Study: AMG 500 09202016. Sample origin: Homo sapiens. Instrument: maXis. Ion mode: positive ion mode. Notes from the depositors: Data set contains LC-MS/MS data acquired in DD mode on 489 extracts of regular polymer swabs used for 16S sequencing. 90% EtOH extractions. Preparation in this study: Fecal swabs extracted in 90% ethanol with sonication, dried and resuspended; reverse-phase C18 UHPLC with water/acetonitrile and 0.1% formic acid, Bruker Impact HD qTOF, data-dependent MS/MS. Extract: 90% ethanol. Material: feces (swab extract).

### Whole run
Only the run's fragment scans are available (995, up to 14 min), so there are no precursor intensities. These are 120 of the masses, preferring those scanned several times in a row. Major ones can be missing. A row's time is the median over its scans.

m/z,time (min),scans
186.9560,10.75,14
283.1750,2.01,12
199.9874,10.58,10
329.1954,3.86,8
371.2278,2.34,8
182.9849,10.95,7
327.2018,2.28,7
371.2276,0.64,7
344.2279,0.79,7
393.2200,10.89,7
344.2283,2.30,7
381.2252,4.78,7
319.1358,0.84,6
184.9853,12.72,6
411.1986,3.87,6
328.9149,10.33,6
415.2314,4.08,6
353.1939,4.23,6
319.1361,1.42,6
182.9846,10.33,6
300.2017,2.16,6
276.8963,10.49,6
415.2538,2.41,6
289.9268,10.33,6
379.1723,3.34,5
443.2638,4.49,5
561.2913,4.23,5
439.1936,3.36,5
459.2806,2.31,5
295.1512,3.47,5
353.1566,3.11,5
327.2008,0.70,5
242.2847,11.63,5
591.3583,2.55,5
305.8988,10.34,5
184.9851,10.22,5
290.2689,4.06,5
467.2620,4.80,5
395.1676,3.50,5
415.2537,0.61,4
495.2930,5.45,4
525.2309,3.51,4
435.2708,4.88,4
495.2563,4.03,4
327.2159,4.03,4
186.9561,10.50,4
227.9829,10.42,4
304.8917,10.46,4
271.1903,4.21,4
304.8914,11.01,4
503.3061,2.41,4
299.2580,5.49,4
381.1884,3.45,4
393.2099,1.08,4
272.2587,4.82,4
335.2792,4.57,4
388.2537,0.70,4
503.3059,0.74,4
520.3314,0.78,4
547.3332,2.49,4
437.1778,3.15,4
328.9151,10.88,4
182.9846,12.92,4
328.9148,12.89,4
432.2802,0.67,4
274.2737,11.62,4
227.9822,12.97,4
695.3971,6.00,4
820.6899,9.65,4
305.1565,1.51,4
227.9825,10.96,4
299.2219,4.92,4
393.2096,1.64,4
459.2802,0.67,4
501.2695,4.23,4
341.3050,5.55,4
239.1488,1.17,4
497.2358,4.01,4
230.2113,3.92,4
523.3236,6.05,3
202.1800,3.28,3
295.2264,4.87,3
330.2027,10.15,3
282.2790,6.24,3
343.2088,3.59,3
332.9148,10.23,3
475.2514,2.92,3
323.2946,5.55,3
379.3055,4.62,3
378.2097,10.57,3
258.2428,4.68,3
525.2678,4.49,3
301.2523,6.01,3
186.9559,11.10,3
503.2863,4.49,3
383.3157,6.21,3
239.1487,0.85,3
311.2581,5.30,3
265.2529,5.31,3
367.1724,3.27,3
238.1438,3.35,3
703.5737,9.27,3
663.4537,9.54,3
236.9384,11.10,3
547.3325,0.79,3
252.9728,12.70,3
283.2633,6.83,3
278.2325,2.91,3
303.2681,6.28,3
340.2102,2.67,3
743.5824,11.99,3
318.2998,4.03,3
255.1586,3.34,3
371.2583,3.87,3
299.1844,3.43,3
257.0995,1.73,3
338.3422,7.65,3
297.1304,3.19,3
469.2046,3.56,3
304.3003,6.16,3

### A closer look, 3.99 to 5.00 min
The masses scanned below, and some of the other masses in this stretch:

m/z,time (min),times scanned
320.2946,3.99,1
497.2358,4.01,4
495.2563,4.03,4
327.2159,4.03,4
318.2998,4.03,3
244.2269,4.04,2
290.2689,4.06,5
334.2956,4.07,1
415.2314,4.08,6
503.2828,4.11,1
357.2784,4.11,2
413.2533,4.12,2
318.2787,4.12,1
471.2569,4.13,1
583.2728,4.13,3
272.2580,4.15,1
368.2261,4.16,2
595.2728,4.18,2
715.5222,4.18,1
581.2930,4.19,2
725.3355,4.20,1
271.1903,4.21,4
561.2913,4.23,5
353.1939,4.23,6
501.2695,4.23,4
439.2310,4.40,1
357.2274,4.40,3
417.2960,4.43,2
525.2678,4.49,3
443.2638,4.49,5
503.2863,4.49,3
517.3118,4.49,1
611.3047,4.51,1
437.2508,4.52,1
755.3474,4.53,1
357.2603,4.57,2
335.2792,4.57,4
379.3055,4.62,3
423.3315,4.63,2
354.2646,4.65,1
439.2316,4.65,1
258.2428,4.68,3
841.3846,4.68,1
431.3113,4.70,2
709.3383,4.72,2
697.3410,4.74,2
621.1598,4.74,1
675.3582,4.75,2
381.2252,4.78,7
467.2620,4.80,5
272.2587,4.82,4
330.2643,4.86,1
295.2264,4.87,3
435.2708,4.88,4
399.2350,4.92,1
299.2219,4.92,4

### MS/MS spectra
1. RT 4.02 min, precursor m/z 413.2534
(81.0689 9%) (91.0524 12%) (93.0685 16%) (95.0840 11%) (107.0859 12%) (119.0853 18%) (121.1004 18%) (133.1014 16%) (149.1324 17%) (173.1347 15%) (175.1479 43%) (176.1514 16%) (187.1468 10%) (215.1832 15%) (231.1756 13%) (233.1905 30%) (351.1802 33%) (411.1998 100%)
Best ion formula, uncertain: C22H37O7+.

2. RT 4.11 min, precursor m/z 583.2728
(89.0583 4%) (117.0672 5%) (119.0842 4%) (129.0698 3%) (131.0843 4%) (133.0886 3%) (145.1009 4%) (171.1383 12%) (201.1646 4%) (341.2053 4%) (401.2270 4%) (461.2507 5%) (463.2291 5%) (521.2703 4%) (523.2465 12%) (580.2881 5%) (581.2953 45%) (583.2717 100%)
Neutral losses: C2H4O2 to 523.2465. Low-mass fragments fit 145.1009 C11H13+, 131.0843 C10H11+, 129.0698 C10H9+, 119.0842 C9H11+, 89.0583 C4H9O2+.

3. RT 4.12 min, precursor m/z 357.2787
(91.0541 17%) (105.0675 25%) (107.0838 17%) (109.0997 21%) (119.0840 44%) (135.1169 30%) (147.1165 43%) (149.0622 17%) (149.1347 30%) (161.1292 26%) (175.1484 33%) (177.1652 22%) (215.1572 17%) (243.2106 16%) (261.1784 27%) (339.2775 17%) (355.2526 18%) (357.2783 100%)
Composition C24H37O2+; not identified further.

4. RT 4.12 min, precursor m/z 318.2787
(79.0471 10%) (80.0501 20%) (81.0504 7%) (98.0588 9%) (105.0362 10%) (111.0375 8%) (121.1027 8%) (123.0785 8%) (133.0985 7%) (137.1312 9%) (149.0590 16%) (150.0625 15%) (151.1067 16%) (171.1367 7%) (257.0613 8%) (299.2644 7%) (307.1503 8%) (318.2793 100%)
Best ion formula, uncertain: C21H36NO+.

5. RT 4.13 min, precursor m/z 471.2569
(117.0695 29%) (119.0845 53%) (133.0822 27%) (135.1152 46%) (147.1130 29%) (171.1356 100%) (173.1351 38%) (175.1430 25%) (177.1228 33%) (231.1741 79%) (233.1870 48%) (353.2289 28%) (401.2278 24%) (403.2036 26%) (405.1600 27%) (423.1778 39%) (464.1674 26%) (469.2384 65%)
Low-mass fragments fit 119.0845 C9H11+, 117.0695 C9H9+.

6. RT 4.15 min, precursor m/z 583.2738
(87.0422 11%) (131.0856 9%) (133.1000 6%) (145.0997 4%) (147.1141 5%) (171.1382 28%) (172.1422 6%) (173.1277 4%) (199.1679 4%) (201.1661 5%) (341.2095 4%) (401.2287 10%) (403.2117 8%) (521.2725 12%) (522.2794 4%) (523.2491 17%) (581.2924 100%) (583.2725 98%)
Neutral losses: C2H4O2 to 523.2491. Low-mass fragments fit 133.1000 C10H13+, 131.0856 C10H11+.

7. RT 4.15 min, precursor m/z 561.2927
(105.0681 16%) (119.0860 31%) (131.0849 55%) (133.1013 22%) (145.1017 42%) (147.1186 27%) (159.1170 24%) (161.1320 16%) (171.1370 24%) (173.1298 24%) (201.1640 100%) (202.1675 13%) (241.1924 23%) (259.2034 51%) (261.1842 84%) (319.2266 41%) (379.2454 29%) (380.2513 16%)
Low-mass fragments fit 161.1320 C12H17+, 133.1013 C10H13+, 131.0849 C10H11+.

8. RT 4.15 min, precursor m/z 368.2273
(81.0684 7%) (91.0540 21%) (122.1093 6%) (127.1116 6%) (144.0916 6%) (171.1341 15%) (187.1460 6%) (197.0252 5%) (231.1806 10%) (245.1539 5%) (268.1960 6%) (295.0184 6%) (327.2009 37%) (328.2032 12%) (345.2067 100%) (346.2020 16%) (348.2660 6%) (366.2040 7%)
Low-mass fragments fit 127.1116 C8H15O+, 91.0540 C7H7+. Possible markers: 91.0540 (benzyl or tropylium).

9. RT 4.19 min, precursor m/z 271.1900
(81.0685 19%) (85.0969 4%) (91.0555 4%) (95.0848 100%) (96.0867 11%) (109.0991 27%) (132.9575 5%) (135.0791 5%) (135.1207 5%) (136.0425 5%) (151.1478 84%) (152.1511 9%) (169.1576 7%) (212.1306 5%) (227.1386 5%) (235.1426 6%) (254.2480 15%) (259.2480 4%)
Ion C15H27O4+, likely [M+H]+ of C15H26O4; structure open. A better scan would help confirm this. Estimated probability 0.84.
Peak formulas, by exact mass:
- 81.0685 C6H9+
- 95.0848 C7H11+
- 135.0791 C9H11O+
- 151.1478 C11H19+
- 169.1576 C11H21O+

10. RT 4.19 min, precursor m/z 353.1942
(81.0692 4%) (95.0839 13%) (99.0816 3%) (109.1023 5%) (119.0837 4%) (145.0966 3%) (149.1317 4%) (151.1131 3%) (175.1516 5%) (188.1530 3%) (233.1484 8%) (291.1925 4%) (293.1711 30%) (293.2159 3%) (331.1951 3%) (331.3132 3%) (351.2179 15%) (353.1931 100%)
Best ion formula, uncertain: C17H30NaO6+. A better scan would help confirm this. Estimated probability 0.81.
Peak formulas, by exact mass:
- 81.0692 C6H9+
- 95.0839 C7H11+
- 119.0837 C9H11+
- 149.1317 C11H17+
- 233.1484 C13H22NaO2+
- 291.1925 C16H28NaO3+ (loss of CH2O3)
- 293.1711 C15H26NaO4+ (loss of C2H4O2)
- 353.1931 C17H30NaO6+ precursor

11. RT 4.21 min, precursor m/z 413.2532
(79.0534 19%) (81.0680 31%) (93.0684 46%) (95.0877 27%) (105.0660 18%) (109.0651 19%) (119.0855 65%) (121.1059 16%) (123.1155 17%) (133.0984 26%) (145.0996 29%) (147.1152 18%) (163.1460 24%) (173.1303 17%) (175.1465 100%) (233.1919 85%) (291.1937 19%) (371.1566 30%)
Composition C22H37O7+; not identified further. Estimated probability 0.90.
Peak formulas, by exact mass:
- 79.0534 C6H7+
- 93.0684 C7H9+
- 109.0651 C7H9O+
- 119.0855 C9H11+
- 123.1155 C9H15+
- 145.0996 C11H13+
- 147.1152 C11H15+
- 163.1460 C12H19+
- 173.1303 C13H17+
- 175.1465 C13H19+
- 291.1937 C18H27O3+

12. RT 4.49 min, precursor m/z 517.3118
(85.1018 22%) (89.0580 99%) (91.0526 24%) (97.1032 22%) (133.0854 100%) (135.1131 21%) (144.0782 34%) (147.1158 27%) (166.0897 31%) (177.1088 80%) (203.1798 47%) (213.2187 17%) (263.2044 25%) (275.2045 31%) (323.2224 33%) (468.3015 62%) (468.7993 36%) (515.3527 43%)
Low-mass fragments fit 147.1158 C11H15+, 89.0580 C4H9O2+, 85.1018 C6H13+. Possible markers: 89.0580 (polyethylene glycol unit).

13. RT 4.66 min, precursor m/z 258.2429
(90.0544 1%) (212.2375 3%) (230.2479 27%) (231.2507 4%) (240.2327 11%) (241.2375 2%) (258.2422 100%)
Ion C15H32NO2+, likely [M+H]+ of C15H31NO2; structure open. Estimated probability 0.95.
Peak formulas, by exact mass:
- 230.2479 C14H32NO+ (loss of CO)
- 258.2422 C15H32NO2+ precursor

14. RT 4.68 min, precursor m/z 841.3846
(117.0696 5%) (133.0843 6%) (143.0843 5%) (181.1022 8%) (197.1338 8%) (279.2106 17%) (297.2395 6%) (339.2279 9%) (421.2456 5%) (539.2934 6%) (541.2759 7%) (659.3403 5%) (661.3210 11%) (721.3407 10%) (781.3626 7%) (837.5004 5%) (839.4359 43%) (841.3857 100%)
Neutral losses: C2H4O2 to 781.3626, C6H12O6 to 661.3210. Low-mass fragments fit 143.0843 C11H11+, 117.0696 C9H9+.

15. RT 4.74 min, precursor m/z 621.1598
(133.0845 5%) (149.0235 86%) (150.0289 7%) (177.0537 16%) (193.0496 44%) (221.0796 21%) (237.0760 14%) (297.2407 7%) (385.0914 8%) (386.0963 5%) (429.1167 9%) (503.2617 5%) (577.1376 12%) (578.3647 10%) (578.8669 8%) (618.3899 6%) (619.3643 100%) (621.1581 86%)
Ion C32H29O13+, likely [M+H]+ of C32H28O13; structure open. Estimated probability 0.75.
Peak formulas, by exact mass:
- 133.0845 C6H13O3+
- 149.0235 C8H5O3+
- 177.0537 C10H9O3+
- 193.0496 C10H9O4+
- 221.0796 C12H13O4+
- 385.0914 C20H17O8+
- 429.1167 C22H21O9+
- 621.1581 C32H29O13+ precursor
Candidates for C32H28O13 [M+H]+, with the chance of each:
- O=C1OCCOCCOC(=O)c2ccc(cc2)C(=O)OCCOC(=O)c2ccc(cc2)C(=O)OCCOC(=O)c2ccc1cc2: 0.44
- not listed: 0.56

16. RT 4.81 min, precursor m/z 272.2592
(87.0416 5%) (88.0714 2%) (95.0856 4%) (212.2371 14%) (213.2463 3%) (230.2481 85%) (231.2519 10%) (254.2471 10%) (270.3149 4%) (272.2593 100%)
Neutral losses: H2O to 254.2471, C2H2O to 230.2481, C2H4O2 to 212.2371.

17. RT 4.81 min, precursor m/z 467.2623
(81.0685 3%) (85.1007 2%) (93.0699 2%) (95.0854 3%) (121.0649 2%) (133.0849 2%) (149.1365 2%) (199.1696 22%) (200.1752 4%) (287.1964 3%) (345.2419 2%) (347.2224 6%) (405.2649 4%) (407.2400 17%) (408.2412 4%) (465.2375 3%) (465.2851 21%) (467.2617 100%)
Best ion formula, uncertain: C23H40NaO8+. A better scan would help confirm this.

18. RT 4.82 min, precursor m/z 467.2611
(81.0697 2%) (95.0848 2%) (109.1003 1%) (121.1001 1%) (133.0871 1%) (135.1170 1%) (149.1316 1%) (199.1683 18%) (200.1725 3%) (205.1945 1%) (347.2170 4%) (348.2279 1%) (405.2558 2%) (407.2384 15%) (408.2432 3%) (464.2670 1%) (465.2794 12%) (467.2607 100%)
Ion C23H40NaO8+, likely [M+Na]+ of C23H40O8; structure open. Estimated probability 0.86.
Peak formulas, by exact mass:
- 81.0697 C6H9+
- 95.0848 C7H11+
- 109.1003 C8H13+
- 121.1001 C9H13+
- 135.1170 C10H15+
- 149.1316 C11H17+
- 199.1683 C12H23O2+
- 205.1945 C15H25+
- 405.2558 C22H38NaO5+ (loss of CH2O3)
- 407.2384 C21H36NaO6+ (loss of C2H4O2)
- 467.2607 C23H40NaO8+ precursor

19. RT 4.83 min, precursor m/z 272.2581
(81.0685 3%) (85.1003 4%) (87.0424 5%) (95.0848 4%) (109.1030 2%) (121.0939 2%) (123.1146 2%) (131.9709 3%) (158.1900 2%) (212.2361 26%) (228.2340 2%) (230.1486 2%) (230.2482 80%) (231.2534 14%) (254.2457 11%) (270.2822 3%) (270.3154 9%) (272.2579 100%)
Composition C16H34NO2+; not identified further. A better scan would help confirm this.

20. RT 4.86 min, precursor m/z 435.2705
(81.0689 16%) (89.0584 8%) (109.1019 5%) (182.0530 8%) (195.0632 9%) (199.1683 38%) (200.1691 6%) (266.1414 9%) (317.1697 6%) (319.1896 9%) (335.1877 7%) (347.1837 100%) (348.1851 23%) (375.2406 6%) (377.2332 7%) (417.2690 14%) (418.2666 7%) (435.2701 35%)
Low-mass fragments fit 89.0584 C4H9O2+, 81.0689 C6H9+.

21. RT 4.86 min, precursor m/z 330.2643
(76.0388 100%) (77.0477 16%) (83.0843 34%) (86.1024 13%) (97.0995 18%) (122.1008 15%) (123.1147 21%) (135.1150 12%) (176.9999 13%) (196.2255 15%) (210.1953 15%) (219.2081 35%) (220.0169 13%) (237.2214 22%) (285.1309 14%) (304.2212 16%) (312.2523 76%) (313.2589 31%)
Composition C18H36NO4+; not identified further. Estimated probability 1.00.
Peak formulas, by exact mass:
- 76.0388 C2H6NO2+
- 83.0843 C6H11+
- 97.0995 C7H13+
- 135.1150 C10H15+
- 219.2081 C16H27+
- 237.2214 C16H29O+ (loss of C2H7NO3)
- 312.2523 C18H34NO3+ (loss of H2O)
Candidates for C18H35NO4 [M+H]+, with the chance of each:
- 3-hydroxyhexadecanoyl glycine, CCCCCCCCCCCCCC(O)CC(=O)NCC(=O)O: 0.13
- not listed: 0.87

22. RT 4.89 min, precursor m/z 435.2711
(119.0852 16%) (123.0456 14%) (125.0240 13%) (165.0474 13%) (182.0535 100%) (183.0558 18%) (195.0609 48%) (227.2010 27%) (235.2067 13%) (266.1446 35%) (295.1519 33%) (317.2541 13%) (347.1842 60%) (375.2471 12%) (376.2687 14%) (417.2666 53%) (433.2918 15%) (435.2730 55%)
Neutral losses: C2H4O2 to 375.2471. Low-mass fragments fit 119.0852 C9H11+.

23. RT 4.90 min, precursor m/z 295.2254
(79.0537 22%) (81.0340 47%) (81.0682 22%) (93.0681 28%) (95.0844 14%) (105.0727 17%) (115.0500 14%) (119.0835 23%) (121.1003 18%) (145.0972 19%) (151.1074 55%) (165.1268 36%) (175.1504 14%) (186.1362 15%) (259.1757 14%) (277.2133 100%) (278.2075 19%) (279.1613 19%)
Composition C18H31O3+; not identified further.

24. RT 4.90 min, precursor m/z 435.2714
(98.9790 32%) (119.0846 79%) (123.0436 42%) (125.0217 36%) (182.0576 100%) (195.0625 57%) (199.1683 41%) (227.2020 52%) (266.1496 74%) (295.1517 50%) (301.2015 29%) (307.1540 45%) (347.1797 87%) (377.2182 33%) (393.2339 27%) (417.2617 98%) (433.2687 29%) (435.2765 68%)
Low-mass fragments fit 119.0846 C9H11+.

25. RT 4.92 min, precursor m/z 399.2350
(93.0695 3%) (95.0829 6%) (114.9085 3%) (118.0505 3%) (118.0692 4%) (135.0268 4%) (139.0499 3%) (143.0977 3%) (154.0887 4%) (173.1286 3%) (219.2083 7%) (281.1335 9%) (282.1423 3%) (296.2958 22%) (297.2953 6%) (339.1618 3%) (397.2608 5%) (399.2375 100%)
Low-mass fragments fit 93.0695 C7H9+.

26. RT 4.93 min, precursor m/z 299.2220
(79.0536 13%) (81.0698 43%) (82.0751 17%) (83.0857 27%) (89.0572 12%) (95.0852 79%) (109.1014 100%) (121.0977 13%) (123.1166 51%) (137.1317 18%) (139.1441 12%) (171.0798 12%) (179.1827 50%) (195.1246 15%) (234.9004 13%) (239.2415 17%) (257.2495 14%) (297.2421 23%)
Best ion formula, uncertain: C17H31O4+. Estimated probability 0.83.
Peak formulas, by exact mass:
- 79.0536 C6H7+
- 81.0698 C6H9+
- 83.0857 C6H11+
- 95.0852 C7H11+
- 109.1014 C8H13+
- 123.1166 C9H15+
- 137.1317 C10H17+

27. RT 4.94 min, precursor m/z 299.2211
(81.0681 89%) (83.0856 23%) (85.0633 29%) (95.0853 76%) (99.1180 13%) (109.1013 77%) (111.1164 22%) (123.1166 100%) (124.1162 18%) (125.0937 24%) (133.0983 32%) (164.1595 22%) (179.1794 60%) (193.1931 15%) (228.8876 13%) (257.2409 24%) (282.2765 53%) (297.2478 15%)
Ion C17H31O4+, likely [M+H]+ of C17H30O4; structure open. Estimated probability 0.75.
Peak formulas, by exact mass:
- 83.0856 C6H11+
- 85.0633 C5H9O+
- 95.0853 C7H11+
- 109.1013 C8H13+
- 111.1164 C8H15+
- 123.1166 C9H15+
- 179.1794 C13H23+
- 193.1931 C14H25+

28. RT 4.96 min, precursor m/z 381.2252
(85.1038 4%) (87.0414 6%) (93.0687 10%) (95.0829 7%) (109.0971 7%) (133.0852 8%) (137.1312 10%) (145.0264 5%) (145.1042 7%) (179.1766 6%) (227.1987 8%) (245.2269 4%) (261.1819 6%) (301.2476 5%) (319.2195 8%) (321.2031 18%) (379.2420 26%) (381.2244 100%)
Ion C19H34NaO6+, likely [M+Na]+ of C19H34O6; structure open. A better scan would help confirm this. Estimated probability 0.93.
Peak formulas, by exact mass:
- 93.0687 C7H9+
- 133.0852 C6H13O3+
- 137.1312 C10H17+
- 145.0264 C9H5O2+
- 227.1987 C14H27O2+
- 381.2244 C19H34NaO6+ precursor

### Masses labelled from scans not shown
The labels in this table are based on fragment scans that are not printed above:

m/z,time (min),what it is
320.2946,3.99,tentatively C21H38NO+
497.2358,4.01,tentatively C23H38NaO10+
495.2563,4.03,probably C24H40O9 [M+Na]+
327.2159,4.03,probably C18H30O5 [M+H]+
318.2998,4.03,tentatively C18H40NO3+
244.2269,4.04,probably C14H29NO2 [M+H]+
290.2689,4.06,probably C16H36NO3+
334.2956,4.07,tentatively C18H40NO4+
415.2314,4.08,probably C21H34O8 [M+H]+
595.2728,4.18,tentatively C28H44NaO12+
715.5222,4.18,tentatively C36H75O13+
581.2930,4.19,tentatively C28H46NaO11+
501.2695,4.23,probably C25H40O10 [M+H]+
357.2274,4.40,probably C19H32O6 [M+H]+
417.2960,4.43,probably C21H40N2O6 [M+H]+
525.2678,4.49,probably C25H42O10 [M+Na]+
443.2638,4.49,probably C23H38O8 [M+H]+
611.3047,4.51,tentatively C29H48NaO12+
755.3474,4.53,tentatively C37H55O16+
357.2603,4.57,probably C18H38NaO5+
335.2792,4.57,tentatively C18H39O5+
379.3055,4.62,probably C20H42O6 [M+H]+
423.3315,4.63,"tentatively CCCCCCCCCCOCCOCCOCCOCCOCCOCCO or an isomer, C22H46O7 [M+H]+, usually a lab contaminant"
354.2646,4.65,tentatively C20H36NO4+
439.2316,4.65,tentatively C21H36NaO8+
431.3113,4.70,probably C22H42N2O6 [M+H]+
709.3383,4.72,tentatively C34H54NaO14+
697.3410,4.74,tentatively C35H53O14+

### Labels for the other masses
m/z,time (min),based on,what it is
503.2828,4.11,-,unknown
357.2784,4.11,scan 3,probably C24H37O2+
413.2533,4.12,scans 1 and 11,tentatively C22H37O7+
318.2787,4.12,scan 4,tentatively C21H36NO+
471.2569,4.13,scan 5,unknown
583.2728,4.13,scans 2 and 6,unknown
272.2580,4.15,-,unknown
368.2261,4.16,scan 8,unknown
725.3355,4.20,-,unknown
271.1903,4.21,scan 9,probably C15H26O4 [M+H]+
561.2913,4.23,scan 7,unknown
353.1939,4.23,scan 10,tentatively C17H30NaO6+
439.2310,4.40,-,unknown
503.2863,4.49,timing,probably [M+H]+ of the molecule that gives 525.2678 (C25H42O10)
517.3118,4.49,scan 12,unknown
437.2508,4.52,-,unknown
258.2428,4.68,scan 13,probably C15H31NO2 [M+H]+
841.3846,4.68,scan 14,unknown
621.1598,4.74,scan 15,probably C32H28O13 [M+H]+
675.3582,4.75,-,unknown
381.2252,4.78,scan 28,probably C19H34O6 [M+Na]+
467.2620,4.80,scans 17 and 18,probably C23H40O8 [M+Na]+
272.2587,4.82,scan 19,probably C16H34NO2+
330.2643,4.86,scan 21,C18H36NO4+
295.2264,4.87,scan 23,probably C18H31O3+
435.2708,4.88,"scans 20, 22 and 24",unknown
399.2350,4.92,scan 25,unknown
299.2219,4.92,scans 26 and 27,probably C17H30O4 [M+H]+

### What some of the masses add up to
- At 4.49 min, 2 masses probably come from one molecule, C25H42O10: 525.2678 [M+Na]+ and 503.2863 [M+H]+.